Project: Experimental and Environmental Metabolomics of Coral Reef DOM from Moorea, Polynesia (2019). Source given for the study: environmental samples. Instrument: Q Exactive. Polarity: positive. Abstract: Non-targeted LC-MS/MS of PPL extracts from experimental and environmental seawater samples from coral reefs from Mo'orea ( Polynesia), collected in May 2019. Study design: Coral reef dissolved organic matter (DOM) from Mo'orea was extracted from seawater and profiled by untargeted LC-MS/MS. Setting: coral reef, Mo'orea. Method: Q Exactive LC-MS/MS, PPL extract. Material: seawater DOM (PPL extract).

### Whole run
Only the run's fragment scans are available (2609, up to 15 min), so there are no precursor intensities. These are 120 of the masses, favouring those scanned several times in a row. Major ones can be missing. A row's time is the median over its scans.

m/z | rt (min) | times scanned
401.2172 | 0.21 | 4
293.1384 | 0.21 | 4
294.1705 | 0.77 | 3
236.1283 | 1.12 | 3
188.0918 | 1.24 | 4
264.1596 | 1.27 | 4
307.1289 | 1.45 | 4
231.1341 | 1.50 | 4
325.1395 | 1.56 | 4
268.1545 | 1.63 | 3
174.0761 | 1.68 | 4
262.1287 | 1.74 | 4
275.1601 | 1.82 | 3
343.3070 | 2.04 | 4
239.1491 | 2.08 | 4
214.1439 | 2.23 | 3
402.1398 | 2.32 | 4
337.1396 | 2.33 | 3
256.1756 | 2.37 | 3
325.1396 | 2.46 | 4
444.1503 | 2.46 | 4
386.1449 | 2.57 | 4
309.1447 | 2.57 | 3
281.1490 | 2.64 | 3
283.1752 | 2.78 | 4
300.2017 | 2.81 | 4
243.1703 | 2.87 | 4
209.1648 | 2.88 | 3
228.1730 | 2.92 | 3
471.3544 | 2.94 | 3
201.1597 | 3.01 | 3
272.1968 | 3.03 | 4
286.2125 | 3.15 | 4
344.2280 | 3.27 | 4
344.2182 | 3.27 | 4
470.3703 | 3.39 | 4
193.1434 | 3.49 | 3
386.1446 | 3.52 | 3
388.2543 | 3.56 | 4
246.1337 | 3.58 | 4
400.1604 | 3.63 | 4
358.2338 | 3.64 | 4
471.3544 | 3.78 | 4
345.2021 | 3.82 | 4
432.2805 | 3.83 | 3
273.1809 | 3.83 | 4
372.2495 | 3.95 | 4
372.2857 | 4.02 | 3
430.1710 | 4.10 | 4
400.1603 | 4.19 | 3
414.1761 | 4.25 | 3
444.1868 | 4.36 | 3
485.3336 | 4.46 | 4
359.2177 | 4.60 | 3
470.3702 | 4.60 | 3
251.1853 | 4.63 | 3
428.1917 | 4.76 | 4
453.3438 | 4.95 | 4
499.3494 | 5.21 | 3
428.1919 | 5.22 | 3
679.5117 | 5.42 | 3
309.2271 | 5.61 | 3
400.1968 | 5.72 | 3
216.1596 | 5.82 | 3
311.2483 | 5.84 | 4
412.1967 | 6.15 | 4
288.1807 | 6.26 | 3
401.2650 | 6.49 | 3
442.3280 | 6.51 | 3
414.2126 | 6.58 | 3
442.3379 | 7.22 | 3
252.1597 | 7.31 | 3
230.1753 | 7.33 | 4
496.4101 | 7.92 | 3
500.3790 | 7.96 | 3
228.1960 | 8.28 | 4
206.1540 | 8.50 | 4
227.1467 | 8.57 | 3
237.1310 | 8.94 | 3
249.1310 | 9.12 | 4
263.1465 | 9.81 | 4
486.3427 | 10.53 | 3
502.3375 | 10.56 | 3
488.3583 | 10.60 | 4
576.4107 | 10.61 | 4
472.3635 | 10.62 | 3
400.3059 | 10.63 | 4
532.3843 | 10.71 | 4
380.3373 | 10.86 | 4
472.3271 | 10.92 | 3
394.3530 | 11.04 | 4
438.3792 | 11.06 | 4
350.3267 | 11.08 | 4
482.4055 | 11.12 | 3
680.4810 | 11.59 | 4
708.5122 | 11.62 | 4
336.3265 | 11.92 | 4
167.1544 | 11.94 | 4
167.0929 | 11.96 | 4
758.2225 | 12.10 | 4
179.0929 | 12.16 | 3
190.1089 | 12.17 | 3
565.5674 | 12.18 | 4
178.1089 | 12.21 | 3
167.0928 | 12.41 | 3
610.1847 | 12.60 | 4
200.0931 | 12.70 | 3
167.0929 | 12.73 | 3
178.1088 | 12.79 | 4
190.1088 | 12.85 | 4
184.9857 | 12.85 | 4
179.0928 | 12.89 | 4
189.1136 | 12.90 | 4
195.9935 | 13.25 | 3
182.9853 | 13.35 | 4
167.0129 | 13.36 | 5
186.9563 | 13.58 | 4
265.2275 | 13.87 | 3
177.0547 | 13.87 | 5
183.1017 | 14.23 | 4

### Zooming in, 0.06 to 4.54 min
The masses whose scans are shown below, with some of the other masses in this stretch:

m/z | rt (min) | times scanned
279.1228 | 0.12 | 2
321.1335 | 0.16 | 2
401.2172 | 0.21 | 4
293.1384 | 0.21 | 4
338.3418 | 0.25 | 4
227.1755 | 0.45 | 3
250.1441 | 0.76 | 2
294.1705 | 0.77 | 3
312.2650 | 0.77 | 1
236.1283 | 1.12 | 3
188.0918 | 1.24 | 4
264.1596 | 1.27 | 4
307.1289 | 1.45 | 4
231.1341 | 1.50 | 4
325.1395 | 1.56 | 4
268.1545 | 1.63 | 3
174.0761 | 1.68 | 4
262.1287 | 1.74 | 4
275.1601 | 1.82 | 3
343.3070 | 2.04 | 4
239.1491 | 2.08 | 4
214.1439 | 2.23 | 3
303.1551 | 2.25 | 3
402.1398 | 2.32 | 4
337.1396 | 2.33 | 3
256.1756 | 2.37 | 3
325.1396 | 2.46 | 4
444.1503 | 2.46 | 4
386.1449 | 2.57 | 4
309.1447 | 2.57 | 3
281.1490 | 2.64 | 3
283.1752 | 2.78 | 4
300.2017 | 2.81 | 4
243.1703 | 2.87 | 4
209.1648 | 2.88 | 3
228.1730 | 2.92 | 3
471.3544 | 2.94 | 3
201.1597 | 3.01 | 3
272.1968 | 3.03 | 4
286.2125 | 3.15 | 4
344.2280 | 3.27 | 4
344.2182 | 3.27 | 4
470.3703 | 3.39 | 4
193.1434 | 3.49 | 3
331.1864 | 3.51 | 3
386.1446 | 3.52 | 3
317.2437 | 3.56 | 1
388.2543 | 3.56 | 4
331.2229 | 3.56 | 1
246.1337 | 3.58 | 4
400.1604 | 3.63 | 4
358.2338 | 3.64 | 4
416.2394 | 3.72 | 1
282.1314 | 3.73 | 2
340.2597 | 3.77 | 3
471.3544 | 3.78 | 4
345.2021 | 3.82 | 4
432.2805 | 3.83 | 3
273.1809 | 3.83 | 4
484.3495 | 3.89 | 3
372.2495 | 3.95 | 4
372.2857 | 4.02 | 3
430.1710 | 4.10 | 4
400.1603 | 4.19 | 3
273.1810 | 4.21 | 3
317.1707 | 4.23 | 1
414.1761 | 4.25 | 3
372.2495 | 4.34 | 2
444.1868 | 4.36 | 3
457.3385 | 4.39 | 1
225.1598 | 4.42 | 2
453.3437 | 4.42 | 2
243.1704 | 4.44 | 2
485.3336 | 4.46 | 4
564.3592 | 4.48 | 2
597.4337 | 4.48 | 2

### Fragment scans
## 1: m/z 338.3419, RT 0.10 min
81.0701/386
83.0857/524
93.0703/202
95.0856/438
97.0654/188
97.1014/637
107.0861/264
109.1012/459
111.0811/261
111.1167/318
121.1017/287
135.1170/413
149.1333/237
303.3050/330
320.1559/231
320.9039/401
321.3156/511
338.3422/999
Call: Neutral losses: NH3 to 321.3156, H2O + NH3 to 303.3050. Fragments: 97.1014 C7H13+, 83.0857 C6H11+. Likely the lipid FA 22:1 amide (C22H43NO, [M+H]+). Estimated probability 0.76.

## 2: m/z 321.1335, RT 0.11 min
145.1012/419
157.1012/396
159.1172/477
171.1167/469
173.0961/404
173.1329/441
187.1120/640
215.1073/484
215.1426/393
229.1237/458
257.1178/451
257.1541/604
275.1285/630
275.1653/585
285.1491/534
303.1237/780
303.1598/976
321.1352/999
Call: Neutral losses: H2O to 303.1237, CH2O2 to 275.1285, CH2O2 + H2O to 257.1178, C6H8O6 to 145.1012. Assigned product ions: 303.1237 C17H19O5+, 275.1285 C16H19O4+, 187.1120 C13H15O+. Likely formula C17H20O6 ([M+H]+, ion C17H21O6+). Estimated probability 0.83.

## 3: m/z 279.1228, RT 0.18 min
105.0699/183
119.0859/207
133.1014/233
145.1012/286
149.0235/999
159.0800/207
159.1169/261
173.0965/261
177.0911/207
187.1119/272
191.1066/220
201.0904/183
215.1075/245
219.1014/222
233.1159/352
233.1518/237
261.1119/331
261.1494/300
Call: Neutral losses: H2O to 261.1119, C2H4O2 to 219.1014, CH2O2 + H2O to 215.1075. Low-mass fragments fit 159.1169 C12H15+, 145.1012 C11H13+, 133.1014 C10H13+, 119.0859 C9H11+, 105.0699 C8H9+.

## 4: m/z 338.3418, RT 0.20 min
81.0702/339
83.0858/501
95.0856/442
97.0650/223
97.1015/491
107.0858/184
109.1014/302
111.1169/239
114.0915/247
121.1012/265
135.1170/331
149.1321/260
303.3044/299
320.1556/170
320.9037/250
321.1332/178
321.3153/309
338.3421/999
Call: Neutral losses: NH3 to 321.3153, H2O + NH3 to 303.3044. Assigned product ions: 97.1015 C7H13+, 95.0856 C7H11+, 83.0858 C6H11+, 81.0702 C6H9+. Likely formula C22H43NO ([M+H]+, ion C22H44NO+). Estimated probability 0.94.

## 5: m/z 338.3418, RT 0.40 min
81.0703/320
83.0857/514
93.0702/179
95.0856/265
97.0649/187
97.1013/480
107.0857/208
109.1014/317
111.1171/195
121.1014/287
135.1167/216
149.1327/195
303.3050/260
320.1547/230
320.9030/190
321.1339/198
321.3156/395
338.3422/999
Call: Neutral losses: NH3 to 321.3156, H2O + NH3 to 303.3050. Fragments: 97.1013 C7H13+, 83.0857 C6H11+. Likely formula C22H43NO ([M+H]+, ion C22H44NO+). Estimated probability 0.93. Class: Fatty Acyls.

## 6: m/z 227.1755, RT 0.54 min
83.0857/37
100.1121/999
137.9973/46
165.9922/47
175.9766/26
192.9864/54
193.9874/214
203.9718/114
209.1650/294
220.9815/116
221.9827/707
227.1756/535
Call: Neutral losses: H2O to 209.1650. Likely formula C12H22N2O2 ([M+H]+, ion C12H23N2O2+). This scan alone may not settle the call. Estimated probability 0.77.
Candidates for C12H22N2O2 [M+H]+, with the chance of each:
  12% 1,8-diazacyclotetradecane-2,7-dione, O=C1CCCCC(=O)NCCCCCCN1
  88% something else

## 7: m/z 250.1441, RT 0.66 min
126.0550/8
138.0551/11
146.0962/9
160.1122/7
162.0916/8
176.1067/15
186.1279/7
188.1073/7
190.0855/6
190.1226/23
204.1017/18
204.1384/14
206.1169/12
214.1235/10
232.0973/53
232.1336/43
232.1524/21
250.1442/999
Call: Neutral losses: H2O to 232.1336, CH2O2 to 204.1384, C2H6O to 204.1017, C2H4O2 to 190.1226. Fragment formulas: 232.1336 C14H18NO2+, 190.1226 C12H16NO+. Ion formula C14H20NO3+; adduct and structure open. Estimated probability 0.95.

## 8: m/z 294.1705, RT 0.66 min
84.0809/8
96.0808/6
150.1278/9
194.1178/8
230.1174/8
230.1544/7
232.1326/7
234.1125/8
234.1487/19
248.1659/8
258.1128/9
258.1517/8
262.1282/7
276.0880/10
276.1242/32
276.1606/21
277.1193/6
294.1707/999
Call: Neutral losses: H2O to 276.1606, CH2O2 to 248.1659, C2H4O2 to 234.1487, CH2O2 + H2O to 230.1544. Assigned product ions: 276.1606 C16H22NO3+, 234.1487 C14H20NO2+, 230.1174 C14H16NO2+, 194.1178 C11H16NO2+, 150.1278 C10H16N+, 84.0809 C5H10N+. Ion formula C16H24NO4+; adduct and structure open. Estimated probability 0.96.

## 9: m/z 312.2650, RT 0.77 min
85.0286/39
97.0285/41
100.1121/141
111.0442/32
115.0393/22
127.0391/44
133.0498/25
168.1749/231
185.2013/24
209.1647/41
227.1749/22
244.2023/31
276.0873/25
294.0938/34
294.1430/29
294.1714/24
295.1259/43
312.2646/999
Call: Neutral losses: C5H8 to 244.2023. Ion formula C17H34N3O2+; adduct and structure open. This scan alone may not settle the call. Estimated probability 0.93.

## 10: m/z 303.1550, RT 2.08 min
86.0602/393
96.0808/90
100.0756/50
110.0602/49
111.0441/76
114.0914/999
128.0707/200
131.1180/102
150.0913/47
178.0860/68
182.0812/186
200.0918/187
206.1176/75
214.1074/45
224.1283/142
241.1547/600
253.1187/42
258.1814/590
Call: Ion formula probably C13H23N2O6+. Another ion of the same compound would help confirm this. Estimated probability 0.62.

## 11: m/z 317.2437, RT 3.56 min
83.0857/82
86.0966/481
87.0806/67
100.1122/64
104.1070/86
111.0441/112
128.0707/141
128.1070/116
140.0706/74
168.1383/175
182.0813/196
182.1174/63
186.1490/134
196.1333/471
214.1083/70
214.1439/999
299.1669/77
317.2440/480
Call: Assigned ions: 214.1439 C11H20NO3+, 168.1383 C10H18NO+, 86.0966 C5H12N+. Likely formula C16H32N2O4 ([M+H]+, ion C16H33N2O4+). Estimated probability 0.87. Class: Fatty Acyls.
Candidates for C16H32N2O4 [M+H]+, with the chance of each:
  15% O=C(CCCCC(=O)NCCCCCO)NCCCCCO (in silico)
  85% something else

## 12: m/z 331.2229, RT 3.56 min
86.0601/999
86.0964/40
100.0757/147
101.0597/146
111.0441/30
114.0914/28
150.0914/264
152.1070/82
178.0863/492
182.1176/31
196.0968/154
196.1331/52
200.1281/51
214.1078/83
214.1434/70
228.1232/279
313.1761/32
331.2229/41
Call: Peaks explained: 178.0863 C10H12NO2+, 86.0601 C4H8NO+. Likely formula C16H30N2O5 ([M+H]+, ion C16H31N2O5+). Estimated probability 0.82.

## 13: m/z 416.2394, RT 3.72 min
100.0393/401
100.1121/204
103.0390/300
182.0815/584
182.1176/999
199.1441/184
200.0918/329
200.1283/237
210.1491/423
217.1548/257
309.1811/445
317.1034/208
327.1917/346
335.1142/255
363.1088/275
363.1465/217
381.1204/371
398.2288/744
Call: Neutral losses: H2O to 398.2288. Assigned product ions: 398.2288 C19H32N3O6+, 309.1811 C16H25N2O4+, 210.1491 C12H20NO2+, 182.1176 C10H16NO2+, 182.0815 C9H12NO3+, 100.0393 C4H6NO2+. Ion formula probably C19H34N3O7+. Estimated probability 0.56.

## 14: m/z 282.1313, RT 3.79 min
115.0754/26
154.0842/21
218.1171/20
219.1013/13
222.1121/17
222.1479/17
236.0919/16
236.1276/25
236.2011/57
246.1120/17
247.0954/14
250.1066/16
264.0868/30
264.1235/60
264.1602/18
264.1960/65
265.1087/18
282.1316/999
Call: Neutral losses: H2O + NH3 to 247.0954. Ion formula probably C12H21NNaO5+.

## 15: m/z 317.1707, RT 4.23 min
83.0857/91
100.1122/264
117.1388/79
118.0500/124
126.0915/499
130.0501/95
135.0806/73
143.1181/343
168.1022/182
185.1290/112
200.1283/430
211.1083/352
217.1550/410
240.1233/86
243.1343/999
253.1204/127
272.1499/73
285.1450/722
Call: Neutral losses: CH4O to 285.1450, C5H8O4 to 185.1290. Peaks explained: 285.1450 C13H21N2O5+, 243.1343 C11H19N2O4+, 217.1550 C10H21N2O3+, 211.1083 C10H15N2O3+, 200.1283 C10H18NO3+, 126.0915 C7H12NO+. Tentatively COC(=O)CC(=O)NCCCCCCNC(=O)CC(=O)OC (C14H24N2O6, [M+H]+). Estimated probability 0.53.
Candidates for C14H24N2O6 [M+H]+, with the chance of each:
  53% COC(=O)CC(=O)NCCCCCCNC(=O)CC(=O)OC
  47% something else

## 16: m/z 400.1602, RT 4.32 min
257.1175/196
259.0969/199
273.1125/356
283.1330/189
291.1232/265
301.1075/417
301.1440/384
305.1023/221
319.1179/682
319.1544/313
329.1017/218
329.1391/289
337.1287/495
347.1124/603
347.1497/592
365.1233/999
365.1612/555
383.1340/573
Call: Peaks explained: 383.1340 C18H23O9+, 365.1233 C18H21O8+, 347.1124 C18H19O7+, 319.1179 C17H19O6+. Likely formula C18H22O9 ([M+NH4]+, ion C18H26NO9+). Estimated probability 0.99.

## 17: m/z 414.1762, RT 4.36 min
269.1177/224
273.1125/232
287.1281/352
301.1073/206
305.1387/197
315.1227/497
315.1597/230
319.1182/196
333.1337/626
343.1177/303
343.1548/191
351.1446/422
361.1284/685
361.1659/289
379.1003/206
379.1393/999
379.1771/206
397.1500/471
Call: Peaks explained: 397.1500 C19H25O9+, 379.1393 C19H23O8+, 361.1284 C19H21O7+, 351.1446 C18H23O7+, 333.1337 C18H21O6+, 315.1227 C18H19O5+. Likely formula C19H24O9 ([M+NH4]+, ion C19H28NO9+). Estimated probability 0.99.

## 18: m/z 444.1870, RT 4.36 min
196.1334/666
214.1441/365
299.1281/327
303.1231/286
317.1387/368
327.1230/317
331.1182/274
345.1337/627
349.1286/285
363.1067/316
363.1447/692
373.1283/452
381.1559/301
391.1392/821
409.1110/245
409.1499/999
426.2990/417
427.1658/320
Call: Assigned product ions: 409.1499 C20H25O9+, 391.1392 C20H23O8+, 363.1447 C19H23O7+. Ion formula C20H30NO10+; adduct and structure open. Estimated probability 0.99.

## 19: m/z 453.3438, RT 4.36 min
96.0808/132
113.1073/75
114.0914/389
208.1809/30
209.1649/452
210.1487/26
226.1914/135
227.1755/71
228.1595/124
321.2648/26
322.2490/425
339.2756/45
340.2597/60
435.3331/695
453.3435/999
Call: Assigned product ions: 435.3331 C24H43N4O3+, 209.1649 C12H21N2O+. Ion formula C24H45N4O4+; adduct and structure open. Estimated probability 0.99. Class: Lactams.

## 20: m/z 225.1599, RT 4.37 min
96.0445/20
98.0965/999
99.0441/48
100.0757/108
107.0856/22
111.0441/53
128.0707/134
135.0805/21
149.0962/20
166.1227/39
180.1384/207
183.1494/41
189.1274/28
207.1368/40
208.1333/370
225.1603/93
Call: Peaks explained: 208.1333 C12H18NO2+, 98.0965 C6H12N+. Ion formula C12H21N2O2+; adduct and structure open. Estimated probability 0.99.

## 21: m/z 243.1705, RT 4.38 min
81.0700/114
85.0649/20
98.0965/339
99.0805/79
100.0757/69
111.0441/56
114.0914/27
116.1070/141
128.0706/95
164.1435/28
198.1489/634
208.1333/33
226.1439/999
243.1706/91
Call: Assigned ions: 226.1439 C12H20NO3+, 198.1489 C11H20NO2+, 116.1070 C6H14NO+, 98.0965 C6H12N+. Ion formula C12H23N2O3+; adduct and structure open. Estimated probability 1.00.
Candidates for C12H22N2O3 [M+H]+, with the chance of each:
  11% NC(=O)CCCCC(=O)NCCCCCC=O (in silico)
  89% something else

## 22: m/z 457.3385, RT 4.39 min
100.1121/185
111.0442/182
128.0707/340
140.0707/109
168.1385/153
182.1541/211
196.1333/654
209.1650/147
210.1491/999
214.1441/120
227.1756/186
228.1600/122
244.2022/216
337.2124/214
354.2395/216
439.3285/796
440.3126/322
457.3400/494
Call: Fragment formulas: 439.3285 C23H43N4O4+, 210.1491 C12H20NO2+. Likely formula C23H44N4O5 ([M+H]+, ion C23H45N4O5+). Estimated probability 0.87.

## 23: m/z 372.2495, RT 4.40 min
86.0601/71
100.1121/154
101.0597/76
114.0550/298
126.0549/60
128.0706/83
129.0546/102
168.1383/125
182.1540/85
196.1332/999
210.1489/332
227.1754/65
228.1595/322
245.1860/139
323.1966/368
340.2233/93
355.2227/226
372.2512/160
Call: Assigned product ions: 323.1966 C17H27N2O4+, 228.1595 C12H22NO3+, 210.1489 C12H20NO2+, 196.1332 C11H18NO2+. Likely formula C18H33N3O5 ([M+H]+, ion C18H34N3O5+). Estimated probability 0.92.

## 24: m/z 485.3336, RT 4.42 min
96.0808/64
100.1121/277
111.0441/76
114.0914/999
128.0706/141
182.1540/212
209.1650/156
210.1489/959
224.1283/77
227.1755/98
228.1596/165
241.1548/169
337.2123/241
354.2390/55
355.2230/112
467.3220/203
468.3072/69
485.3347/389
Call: Assigned ions: 337.2123 C18H29N2O4+, 210.1489 C12H20NO2+, 114.0914 C6H12NO+, 100.1121 C6H14N+. Likely formula C24H44N4O6 ([M+H]+, ion C24H45N4O6+). Estimated probability 0.97. Class: Fatty Acyls.

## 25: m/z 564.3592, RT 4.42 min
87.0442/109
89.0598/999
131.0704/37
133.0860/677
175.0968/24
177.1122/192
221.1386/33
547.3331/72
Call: Peaks explained: 133.0860 C6H13O3+, 89.0598 C4H9O2+. Level 2: dodecaethylene glycol | C24H50O13 | [M+NH4]+ | OCCOCCOCCOCCOCCOCCOCCOCCOCCOCCOCCOCCO

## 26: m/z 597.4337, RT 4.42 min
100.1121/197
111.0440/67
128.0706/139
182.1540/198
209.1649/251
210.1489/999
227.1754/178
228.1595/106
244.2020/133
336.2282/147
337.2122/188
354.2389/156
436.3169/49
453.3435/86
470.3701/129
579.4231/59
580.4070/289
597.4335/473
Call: Fragments: 580.4070 C30H54N5O6+, 210.1489 C12H20NO2+. Likely formula C30H56N6O6 ([M+H]+, ion C30H57N6O6+). Estimated probability 0.95.
Candidates for C30H56N6O6 [M+H]+, with the chance of each:
  14% NC(=O)CCCCC(=O)NCCCCCCNC(=O)CCCCC(=O)NCCCCCCNC(=O)CCCCC(N)=O (in silico)
  86% something else

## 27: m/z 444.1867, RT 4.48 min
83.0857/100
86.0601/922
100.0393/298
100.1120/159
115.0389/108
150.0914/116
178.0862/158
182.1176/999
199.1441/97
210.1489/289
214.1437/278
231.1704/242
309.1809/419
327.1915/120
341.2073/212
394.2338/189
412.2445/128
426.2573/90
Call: Peaks explained: 214.1437 C11H20NO3+, 210.1489 C12H20NO2+, 182.1176 C10H16NO2+, 178.0862 C10H12NO2+. Ion formula C20H30NO10+; adduct and structure open. Estimated probability 0.95.

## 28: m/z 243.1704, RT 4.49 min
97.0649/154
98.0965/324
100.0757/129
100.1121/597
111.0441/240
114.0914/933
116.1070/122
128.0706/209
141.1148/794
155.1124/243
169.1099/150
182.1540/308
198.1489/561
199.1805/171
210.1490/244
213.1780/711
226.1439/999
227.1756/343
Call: Fragments: 226.1439 C12H20NO3+, 198.1489 C11H20NO2+, 114.0914 C6H12NO+, 100.1121 C6H14N+. Likely formula C12H22N2O3 ([M+H]+, ion C12H23N2O3+). Estimated probability 0.85.

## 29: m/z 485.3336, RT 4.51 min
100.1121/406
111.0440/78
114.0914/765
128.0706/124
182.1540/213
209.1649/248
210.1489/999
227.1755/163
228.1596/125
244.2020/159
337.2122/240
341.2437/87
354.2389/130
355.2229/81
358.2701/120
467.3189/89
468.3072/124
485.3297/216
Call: Peaks explained: 337.2122 C18H29N2O4+, 210.1489 C12H20NO2+, 209.1649 C12H21N2O+, 182.1540 C11H20NO+, 114.0914 C6H12NO+, 100.1121 C6H14N+. Likely formula C24H44N4O6 ([M+H]+, ion C24H45N4O6+). Estimated probability 0.91.

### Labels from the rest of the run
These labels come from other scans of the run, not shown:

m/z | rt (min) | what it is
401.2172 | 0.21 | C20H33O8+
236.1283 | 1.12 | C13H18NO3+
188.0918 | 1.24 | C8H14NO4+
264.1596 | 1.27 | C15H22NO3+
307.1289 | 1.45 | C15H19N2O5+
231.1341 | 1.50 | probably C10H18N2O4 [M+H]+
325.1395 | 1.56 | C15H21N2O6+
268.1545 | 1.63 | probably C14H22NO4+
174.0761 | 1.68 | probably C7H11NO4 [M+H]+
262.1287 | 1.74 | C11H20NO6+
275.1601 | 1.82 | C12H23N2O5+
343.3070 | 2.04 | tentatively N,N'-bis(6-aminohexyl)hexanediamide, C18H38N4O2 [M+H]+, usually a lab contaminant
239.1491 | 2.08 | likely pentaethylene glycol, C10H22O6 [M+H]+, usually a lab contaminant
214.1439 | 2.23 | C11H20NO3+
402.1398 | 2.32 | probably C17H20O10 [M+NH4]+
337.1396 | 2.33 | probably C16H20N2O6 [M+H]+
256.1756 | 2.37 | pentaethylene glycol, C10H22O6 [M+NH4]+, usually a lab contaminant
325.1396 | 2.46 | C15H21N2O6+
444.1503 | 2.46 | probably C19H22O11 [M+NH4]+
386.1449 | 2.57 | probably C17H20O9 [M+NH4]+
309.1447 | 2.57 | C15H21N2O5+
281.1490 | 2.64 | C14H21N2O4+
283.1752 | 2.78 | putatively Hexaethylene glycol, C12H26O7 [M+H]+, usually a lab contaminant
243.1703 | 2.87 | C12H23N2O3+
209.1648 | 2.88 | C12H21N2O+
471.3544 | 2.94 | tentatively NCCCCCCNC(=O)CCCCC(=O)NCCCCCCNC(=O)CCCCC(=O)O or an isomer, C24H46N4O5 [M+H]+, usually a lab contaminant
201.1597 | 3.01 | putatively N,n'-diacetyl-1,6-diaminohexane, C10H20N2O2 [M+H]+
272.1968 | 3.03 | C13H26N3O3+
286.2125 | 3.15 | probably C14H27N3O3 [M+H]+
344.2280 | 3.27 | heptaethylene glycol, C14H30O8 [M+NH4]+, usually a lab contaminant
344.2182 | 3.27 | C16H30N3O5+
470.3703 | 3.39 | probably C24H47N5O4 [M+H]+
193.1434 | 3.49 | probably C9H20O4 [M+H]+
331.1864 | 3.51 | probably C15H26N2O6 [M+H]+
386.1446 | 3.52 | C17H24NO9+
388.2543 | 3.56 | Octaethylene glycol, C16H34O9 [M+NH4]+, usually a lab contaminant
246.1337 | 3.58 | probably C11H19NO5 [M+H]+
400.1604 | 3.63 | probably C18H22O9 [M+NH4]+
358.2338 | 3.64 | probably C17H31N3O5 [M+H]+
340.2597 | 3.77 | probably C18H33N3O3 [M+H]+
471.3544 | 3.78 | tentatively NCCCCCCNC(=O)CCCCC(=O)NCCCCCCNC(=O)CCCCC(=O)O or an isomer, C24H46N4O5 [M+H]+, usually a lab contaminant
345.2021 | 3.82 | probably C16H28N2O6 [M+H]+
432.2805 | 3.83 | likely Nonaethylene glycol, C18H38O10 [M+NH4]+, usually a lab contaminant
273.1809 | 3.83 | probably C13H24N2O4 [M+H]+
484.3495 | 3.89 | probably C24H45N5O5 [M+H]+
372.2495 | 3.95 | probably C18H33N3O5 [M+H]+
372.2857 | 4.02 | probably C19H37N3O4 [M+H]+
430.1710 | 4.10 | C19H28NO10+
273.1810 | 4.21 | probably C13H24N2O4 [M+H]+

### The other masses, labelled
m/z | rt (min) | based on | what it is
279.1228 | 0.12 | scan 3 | no label
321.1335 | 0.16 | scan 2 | probably C17H20O6 [M+H]+
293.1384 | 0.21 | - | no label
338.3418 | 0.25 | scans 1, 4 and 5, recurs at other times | likely FA 22:1 amide, C22H43NO [M+H]+, usually a lab contaminant (perhaps background, or a peak's tail)
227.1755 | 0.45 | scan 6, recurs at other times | probably C12H22N2O2 [M+H]+ (perhaps background, or a peak's tail)
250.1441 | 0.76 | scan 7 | C14H20NO3+
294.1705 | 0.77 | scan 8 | C16H24NO4+
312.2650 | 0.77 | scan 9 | probably C17H34N3O2+
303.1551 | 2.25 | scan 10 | tentatively C13H23N2O6+
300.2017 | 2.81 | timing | probably [M+NH4]+ of the molecule that gives 283.1752 (putatively Hexaethylene glycol), usually a lab contaminant
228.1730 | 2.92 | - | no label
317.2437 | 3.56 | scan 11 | probably C16H32N2O4 [M+H]+
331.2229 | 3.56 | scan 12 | probably C16H30N2O5 [M+H]+
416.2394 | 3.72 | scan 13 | tentatively C19H34N3O7+
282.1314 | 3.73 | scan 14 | tentatively C12H21NNaO5+
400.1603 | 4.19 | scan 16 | probably C18H22O9 [M+NH4]+
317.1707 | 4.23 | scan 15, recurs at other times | tentatively COC(=O)CC(=O)NCCCCCCNC(=O)CC(=O)OC, C14H24N2O6 [M+H]+, usually a lab contaminant (perhaps background, or a peak's tail)
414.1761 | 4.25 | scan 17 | probably C19H24O9 [M+NH4]+
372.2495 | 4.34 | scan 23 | probably C18H33N3O5 [M+H]+
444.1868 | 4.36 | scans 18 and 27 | C20H30NO10+
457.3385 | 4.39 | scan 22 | probably C23H44N4O5 [M+H]+
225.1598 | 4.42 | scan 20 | C12H21N2O2+
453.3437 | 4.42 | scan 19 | C24H45N4O4+
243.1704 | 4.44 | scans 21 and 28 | probably C12H22N2O3 [M+H]+
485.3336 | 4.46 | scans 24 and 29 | probably C24H44N4O6 [M+H]+
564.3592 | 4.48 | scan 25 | putatively dodecaethylene glycol, C24H50O13 [M+NH4]+, usually a lab contaminant
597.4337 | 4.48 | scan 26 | probably C30H56N6O6 [M+H]+

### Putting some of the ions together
- At 2.78 min, 2 masses probably come from one molecule, putatively Hexaethylene glycol (C12H26O7), usually a lab contaminant: 283.1752 [M+H]+ and 300.2017 [M+NH4]+.